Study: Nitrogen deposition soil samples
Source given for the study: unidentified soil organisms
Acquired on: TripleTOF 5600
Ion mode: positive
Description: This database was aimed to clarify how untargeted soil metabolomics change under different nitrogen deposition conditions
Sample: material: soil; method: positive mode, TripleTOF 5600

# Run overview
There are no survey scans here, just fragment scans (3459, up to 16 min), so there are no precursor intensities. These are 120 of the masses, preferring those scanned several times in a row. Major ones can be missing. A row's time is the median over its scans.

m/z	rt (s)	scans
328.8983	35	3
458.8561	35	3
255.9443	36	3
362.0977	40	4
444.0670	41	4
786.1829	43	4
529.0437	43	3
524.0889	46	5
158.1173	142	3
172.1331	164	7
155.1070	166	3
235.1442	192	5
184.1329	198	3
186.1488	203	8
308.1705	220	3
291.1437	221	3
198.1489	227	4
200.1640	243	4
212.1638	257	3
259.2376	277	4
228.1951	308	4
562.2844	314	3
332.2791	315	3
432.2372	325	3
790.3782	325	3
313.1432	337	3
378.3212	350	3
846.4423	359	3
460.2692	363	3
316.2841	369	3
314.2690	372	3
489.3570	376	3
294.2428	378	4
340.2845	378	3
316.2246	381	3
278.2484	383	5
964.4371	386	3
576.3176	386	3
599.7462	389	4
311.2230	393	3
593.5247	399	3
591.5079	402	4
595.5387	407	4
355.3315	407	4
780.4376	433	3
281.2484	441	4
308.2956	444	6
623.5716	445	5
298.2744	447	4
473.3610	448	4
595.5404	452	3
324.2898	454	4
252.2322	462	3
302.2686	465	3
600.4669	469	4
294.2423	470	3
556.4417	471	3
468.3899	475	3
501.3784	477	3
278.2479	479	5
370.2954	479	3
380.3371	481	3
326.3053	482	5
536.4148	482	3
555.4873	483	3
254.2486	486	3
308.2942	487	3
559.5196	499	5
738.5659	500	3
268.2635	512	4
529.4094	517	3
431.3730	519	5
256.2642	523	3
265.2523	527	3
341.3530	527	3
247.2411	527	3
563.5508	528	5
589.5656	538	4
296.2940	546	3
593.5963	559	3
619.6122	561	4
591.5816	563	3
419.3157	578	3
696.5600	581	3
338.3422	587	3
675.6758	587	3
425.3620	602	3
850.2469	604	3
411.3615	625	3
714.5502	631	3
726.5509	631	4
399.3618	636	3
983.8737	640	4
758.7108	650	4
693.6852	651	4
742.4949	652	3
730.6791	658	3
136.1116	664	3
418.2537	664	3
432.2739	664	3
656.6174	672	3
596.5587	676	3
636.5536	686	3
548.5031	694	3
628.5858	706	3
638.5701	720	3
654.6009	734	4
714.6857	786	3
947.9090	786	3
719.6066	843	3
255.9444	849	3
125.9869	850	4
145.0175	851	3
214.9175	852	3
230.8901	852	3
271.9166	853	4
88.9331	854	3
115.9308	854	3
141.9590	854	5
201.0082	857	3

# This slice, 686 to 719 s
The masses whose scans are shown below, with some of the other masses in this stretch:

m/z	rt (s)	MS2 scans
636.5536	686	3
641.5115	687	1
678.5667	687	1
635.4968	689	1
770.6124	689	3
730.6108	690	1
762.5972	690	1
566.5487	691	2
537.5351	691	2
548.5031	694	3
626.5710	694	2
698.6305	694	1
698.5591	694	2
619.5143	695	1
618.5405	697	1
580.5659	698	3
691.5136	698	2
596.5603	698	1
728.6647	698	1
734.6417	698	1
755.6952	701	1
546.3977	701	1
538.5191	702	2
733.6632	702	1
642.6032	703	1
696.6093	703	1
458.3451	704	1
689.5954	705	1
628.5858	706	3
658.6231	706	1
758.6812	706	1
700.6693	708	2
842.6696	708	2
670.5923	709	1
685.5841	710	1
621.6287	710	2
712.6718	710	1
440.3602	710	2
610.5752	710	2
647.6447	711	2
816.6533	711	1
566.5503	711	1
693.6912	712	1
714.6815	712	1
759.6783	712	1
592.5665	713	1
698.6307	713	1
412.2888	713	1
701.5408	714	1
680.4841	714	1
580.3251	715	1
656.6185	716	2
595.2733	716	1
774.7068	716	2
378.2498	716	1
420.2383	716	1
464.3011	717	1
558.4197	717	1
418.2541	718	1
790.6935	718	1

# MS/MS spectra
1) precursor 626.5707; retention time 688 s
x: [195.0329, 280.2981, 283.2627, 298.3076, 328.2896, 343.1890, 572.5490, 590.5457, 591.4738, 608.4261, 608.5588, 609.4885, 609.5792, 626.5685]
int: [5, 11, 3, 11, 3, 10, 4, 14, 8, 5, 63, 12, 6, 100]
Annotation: Likely the lipid Cer 38:1;O4 (C38H75NO5, [M+H]+).

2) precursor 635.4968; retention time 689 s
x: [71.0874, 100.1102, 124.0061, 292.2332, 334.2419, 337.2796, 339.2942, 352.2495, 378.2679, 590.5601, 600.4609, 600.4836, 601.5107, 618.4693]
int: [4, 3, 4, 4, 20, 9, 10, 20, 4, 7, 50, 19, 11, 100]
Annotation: Ion formula probably C34H71N2O6S+.

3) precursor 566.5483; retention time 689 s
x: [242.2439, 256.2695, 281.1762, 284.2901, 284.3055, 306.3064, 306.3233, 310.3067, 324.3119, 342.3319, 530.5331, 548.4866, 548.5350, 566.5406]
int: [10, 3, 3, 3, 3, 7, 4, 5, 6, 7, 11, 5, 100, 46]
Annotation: Composition C36H72NO3+; not identified further. A better scan would help confirm this.

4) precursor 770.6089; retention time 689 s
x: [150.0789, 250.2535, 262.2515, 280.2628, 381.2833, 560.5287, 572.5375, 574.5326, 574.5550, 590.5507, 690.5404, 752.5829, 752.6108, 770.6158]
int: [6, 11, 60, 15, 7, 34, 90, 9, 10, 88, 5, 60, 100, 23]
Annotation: Ion formula probably C44H84NO9+. A better scan would help confirm this.
Peak assignments: 770.6158 = C44H84NO9+ precursor; 752.6108 = C44H82NO8+ loss of H2O; 752.5829 = C44H80O9+•; 590.5507 = C38H72NO3+; 574.5550 = C38H72NO2+; 560.5287 = C33H70NO5+; 381.2833 = C19H41O7+; 280.2628 = C18H34NO+; 250.2535 = C17H32N+

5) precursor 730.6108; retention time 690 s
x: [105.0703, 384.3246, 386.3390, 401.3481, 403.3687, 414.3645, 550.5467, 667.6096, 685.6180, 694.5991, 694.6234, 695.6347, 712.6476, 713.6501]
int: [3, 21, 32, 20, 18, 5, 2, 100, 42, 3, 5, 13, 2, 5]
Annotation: Candidate ion formulas, none certain: C42H85NO6P+, score 0.59.

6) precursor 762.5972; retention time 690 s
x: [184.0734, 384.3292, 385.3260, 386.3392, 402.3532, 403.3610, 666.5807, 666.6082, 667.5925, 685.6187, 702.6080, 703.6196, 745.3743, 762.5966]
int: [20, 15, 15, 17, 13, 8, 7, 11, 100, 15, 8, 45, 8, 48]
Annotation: Likely formula C42H84NO8P ([M+H]+, ion C42H85NO8P+).

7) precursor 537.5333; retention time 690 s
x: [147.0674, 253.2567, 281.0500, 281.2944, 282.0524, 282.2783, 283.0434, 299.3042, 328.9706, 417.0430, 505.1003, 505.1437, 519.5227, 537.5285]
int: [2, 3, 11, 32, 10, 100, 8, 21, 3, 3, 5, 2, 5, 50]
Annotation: Candidate ion formulas, none certain: C34H69N2O2+, score 0.58. The first would be C34H68N2O2 as [M+H]+. Under C34H69N2O2+: assigned ions: 519.5227 C34H67N2O+, 299.3042 C18H39N2O+, 282.2783 C18H36NO+, 281.2944 C18H37N2+.

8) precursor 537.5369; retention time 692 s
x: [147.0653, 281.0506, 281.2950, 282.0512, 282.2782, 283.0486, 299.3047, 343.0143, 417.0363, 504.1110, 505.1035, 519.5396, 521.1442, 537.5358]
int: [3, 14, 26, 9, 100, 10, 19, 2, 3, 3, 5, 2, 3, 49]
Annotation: Tentatively N-[2-(hexadecanoylamino)ethyl]hexadecanamide, CCCCCCCCCCCCCCCC(=O)NCCNC(=O)CCCCCCCCCCCCCCC or a related isomer (C34H68N2O2, [M+H]+). A better scan would help confirm this.
Peak assignments: 537.5358 = C34H69N2O2+ precursor; 299.3047 = C18H39N2O+; 282.2782 = C18H36NO+; 281.2950 = C18H37N2+

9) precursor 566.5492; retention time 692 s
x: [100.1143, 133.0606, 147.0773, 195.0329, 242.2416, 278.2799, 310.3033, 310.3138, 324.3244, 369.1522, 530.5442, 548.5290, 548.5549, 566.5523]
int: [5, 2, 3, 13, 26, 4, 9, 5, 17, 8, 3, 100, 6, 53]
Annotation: Composition C36H72NO3+; not identified further. A better scan would help confirm this. Much of the strong signal is not assigned to this ion.

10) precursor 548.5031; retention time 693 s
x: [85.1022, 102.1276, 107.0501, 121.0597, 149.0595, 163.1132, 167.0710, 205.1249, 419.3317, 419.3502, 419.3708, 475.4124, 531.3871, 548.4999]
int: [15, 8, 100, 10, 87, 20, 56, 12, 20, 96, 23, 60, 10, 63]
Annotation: Small ions: 163.1132 C11H15O+, 107.0501 C7H7O+, 102.1276 C6H16N+, 85.1022 C6H13+.

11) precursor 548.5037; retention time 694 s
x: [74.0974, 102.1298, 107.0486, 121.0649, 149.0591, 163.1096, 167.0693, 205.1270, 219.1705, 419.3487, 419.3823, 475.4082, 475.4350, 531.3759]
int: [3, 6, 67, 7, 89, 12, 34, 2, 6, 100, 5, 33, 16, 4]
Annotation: Composition C35H66NO3+; not identified further. A better scan would help confirm this.

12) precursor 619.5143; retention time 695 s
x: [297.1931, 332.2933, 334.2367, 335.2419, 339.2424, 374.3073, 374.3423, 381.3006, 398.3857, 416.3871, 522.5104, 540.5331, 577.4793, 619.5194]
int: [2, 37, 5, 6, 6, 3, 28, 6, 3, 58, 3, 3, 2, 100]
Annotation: Likely formula C41H66N2O2 ([M+H]+, ion C41H67N2O2+).
Peak assignments: 619.5194 = C41H67N2O2+ precursor; 416.3871 = C28H50NO+; 374.3423 = C25H44NO+; 374.3073 = C24H40NO2+; 339.2424 = C22H31N2O+; 332.2933 = C22H38NO+
Chance of each structure for C41H66N2O2 [M+H]+: 0.16 CCCCCCCCCCCCCCCC(=O)N(C(=O)Nc1c(C(C)C)cccc1C(C)C)c1c(C(C)C)cccc1C(C)C (in silico); 0.84 something else

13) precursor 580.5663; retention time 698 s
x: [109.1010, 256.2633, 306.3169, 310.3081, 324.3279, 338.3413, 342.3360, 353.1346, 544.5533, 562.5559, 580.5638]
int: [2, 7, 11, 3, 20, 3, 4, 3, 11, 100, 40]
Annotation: A weak lead: Cer 37:1;O2, C37H73NO3, [M+H]+.
Peak assignments: 580.5638 = C37H74NO3+ precursor; 562.5559 = C37H72NO2+ loss of H2O; 342.3360 = C21H44NO2+; 324.3279 = C21H42NO+; 306.3169 = C21H40N+; 256.2633 = C16H34NO+

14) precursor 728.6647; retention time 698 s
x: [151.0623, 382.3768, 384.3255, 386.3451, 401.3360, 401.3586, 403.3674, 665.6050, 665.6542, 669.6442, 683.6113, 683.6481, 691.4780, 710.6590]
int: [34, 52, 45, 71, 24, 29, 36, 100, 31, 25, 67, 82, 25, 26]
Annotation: Losses from the precursor: H2O to 710.6590, CH3NO to 683.6481, C2H7N to 683.6113.

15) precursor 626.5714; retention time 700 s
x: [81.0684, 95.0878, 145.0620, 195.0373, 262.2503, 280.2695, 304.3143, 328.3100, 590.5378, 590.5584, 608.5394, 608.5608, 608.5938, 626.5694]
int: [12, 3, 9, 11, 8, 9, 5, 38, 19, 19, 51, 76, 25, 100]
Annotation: Ion formula probably C38H76NO5+. A better scan would help confirm this.

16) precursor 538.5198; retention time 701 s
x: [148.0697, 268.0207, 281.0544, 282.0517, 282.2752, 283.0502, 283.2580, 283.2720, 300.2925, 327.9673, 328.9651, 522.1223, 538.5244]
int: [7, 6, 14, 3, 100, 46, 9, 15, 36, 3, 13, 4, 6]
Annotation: Composition C34H68NO3+; not identified further. A better scan would help confirm this. Much of the strong signal is not assigned to this ion.

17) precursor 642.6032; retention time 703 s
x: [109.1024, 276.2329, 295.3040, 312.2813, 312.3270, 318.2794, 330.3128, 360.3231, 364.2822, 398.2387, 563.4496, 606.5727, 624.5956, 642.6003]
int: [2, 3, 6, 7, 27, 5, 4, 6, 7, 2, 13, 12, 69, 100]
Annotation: Lipid Cer 39:0;O4 (C39H79NO5, [M+H]+); chains and positions are not fixed.
Peak assignments: 642.6003 = C39H80NO5+ precursor; 624.5956 = C39H78NO4+ loss of H2O; 318.2794 = C21H36NO+; 312.3270 = C20H42NO+; 276.2329 = C18H30NO+

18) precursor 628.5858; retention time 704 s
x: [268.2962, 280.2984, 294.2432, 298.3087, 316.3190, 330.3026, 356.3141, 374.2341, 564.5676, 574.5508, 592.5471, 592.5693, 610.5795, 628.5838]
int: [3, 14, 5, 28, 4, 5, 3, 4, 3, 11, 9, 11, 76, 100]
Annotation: Lipid Cer 38:0;O4 (C38H77NO5, [M+H]+); chains and positions are not fixed.
Peak assignments: 628.5838 = C38H78NO5+ precursor; 610.5795 = C38H76NO4+ loss of H2O; 592.5693 = C38H74NO3+ loss of 2 H2O; 330.3026 = C19H40NO3+; 294.2432 = C18H32NO2+; 280.2984 = C19H38N+

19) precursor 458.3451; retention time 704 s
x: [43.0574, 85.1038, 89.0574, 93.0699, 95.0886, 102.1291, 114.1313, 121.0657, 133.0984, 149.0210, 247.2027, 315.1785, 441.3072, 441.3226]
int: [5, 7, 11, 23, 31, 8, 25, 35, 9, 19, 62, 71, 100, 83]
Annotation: Losses from the precursor: NH3 to 441.3226. Small ions: 102.1291 C6H16N+, 93.0699 C7H9+. Candidate ion formulas, none certain: C23H49NNaO6+, score 0.10.

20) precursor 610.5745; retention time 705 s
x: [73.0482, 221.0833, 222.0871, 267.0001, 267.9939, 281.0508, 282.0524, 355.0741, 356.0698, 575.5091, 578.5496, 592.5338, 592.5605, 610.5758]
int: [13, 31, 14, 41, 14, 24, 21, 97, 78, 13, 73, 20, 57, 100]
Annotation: Comes out with scan 18, and the two masses fit one molecule, C38H77NO5, as [M+H]+ there and [M+H-H2O]+ here. The ion is then C38H76NO4+.

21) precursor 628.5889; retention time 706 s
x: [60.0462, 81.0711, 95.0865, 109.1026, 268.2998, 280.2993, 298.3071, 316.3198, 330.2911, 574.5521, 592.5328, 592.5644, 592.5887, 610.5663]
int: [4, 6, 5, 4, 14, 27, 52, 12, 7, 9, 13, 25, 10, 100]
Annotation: Composition C38H78NO5+; not identified further. A better scan would help confirm this.

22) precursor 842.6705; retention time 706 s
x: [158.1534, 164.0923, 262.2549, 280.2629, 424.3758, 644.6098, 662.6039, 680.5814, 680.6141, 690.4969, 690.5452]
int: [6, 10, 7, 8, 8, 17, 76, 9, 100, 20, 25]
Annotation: A weak lead: HexCer 42:2;O4, C48H91NO10, [M+H]+.
Peak assignments: 680.6141 = C46H80O3+•; 680.5814 = C41H78NO6+; 662.6039 = C46H78O2+•; 280.2629 = C18H34NO+; 262.2549 = C18H32N+; 164.0923 = C6H14NO4+; 158.1534 = C9H20NO+

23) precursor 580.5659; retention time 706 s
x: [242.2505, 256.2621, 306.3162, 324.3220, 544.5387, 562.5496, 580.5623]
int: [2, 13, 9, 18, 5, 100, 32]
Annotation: Composition C37H74NO3+; not identified further. A better scan would help confirm this.

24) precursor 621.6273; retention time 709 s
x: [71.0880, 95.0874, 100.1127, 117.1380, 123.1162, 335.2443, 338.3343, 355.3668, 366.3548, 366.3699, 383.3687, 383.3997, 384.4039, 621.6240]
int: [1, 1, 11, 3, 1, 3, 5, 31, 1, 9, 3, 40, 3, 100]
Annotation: Small ions: 117.1380 C6H17N2+, 100.1127 C6H14N+. Candidate ion formulas, none certain: C40H81N2O2+, score 0.29.

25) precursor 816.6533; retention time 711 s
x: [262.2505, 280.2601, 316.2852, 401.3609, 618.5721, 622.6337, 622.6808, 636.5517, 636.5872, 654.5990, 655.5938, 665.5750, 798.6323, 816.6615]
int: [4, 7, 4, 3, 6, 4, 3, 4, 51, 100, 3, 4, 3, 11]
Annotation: Composition C46H90NO10+; not identified further.
Peak assignments: 816.6615 = C46H90NO10+ precursor; 654.5990 = C44H78O3+•; 636.5872 = C44H76O2+•; 618.5721 = C36H76NO6+

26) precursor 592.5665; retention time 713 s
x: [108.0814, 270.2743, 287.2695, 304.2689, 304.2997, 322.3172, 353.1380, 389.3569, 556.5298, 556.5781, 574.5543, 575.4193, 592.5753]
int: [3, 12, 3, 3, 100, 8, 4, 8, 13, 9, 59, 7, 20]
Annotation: Likely the lipid Cer 38:2;O2 (C38H73NO3, [M+H]+). A better scan would help confirm this.
Peak assignments: 574.5543 = C38H72NO2+ loss of H2O; 304.2997 = C21H38N+

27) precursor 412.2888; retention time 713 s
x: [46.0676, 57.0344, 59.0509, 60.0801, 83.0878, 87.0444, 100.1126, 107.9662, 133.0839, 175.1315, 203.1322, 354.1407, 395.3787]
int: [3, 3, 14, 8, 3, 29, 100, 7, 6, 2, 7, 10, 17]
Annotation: Small ions: 100.1126 C6H14N+, 87.0444 C4H7O2+, 60.0801 C3H10N+. Candidate ion formulas, none certain: C23H42NO3S+, score 0.15.

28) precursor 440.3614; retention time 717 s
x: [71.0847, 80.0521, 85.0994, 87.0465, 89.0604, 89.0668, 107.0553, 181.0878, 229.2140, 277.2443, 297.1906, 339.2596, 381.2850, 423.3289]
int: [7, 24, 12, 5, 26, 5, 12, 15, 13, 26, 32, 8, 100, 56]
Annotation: Small ions: 89.0604 C4H9O2+, 71.0847 C5H11+. Possible markers: 89.0604 (polyethylene glycol unit).

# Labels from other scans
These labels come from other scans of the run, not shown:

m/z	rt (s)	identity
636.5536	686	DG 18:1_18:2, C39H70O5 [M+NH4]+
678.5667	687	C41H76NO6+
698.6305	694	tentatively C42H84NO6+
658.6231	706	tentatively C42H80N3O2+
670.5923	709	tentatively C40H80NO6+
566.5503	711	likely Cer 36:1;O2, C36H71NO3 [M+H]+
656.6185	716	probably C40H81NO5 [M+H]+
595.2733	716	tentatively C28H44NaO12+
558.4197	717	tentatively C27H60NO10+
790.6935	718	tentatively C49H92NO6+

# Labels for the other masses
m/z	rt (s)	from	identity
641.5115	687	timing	probably [M+Na]+ of the molecule that gives 636.5536 (DG 18:1_18:2)
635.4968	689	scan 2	tentatively C34H71N2O6S+
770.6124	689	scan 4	tentatively C44H84NO9+
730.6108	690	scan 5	unknown
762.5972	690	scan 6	probably C42H84NO8P [M+H]+
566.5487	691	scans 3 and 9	probably C36H72NO3+
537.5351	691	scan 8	tentatively N-[2-(hexadecanoylamino)ethyl]hexadecanamide or an isomer, C34H68N2O2 [M+H]+, usually a lab contaminant
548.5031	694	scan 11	probably C35H66NO3+
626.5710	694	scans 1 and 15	likely Cer 38:1;O4, C38H75NO5 [M+H]+
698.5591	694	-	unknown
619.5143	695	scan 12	probably C41H66N2O2 [M+H]+
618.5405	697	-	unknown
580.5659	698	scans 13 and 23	tentatively Cer 37:1;O2, C37H73NO3 [M+H]+
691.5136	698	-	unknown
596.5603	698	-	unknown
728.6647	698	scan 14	unknown
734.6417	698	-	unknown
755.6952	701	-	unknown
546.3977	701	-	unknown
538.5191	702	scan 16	probably C34H68NO3+ (the spectrum may be mixed)
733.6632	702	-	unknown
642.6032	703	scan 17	Cer 39:0;O4, C39H79NO5 [M+H]+
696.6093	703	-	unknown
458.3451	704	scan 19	unknown
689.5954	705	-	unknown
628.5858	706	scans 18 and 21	Cer 38:0;O4, C38H77NO5 [M+H]+
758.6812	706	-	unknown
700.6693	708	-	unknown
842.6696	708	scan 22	tentatively HexCer 42:2;O4, C48H91NO10 [M+H]+
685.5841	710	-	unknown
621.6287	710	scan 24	unknown
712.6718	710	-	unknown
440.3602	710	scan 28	unknown
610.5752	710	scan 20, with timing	probably [M+H-H2O]+ of the molecule that gives 628.5858 (Cer 38:0;O4)
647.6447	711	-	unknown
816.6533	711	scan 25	C46H90NO10+
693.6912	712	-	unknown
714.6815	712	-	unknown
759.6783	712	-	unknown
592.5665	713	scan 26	likely Cer 38:2;O2, C38H73NO3 [M+H]+
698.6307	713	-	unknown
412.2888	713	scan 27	unknown
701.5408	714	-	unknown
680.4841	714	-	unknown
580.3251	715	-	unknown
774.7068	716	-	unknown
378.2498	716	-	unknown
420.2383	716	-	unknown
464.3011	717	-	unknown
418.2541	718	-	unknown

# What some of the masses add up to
- At 686 s, 2 masses probably come from one molecule, DG 18:1_18:2 (C39H70O5): 636.5536 [M+NH4]+ and 641.5115 [M+Na]+.
- At 706 s, 2 masses probably come from one molecule, Cer 38:0;O4 (C38H77NO5): 628.5858 [M+H]+ and 610.5752 [M+H-H2O]+.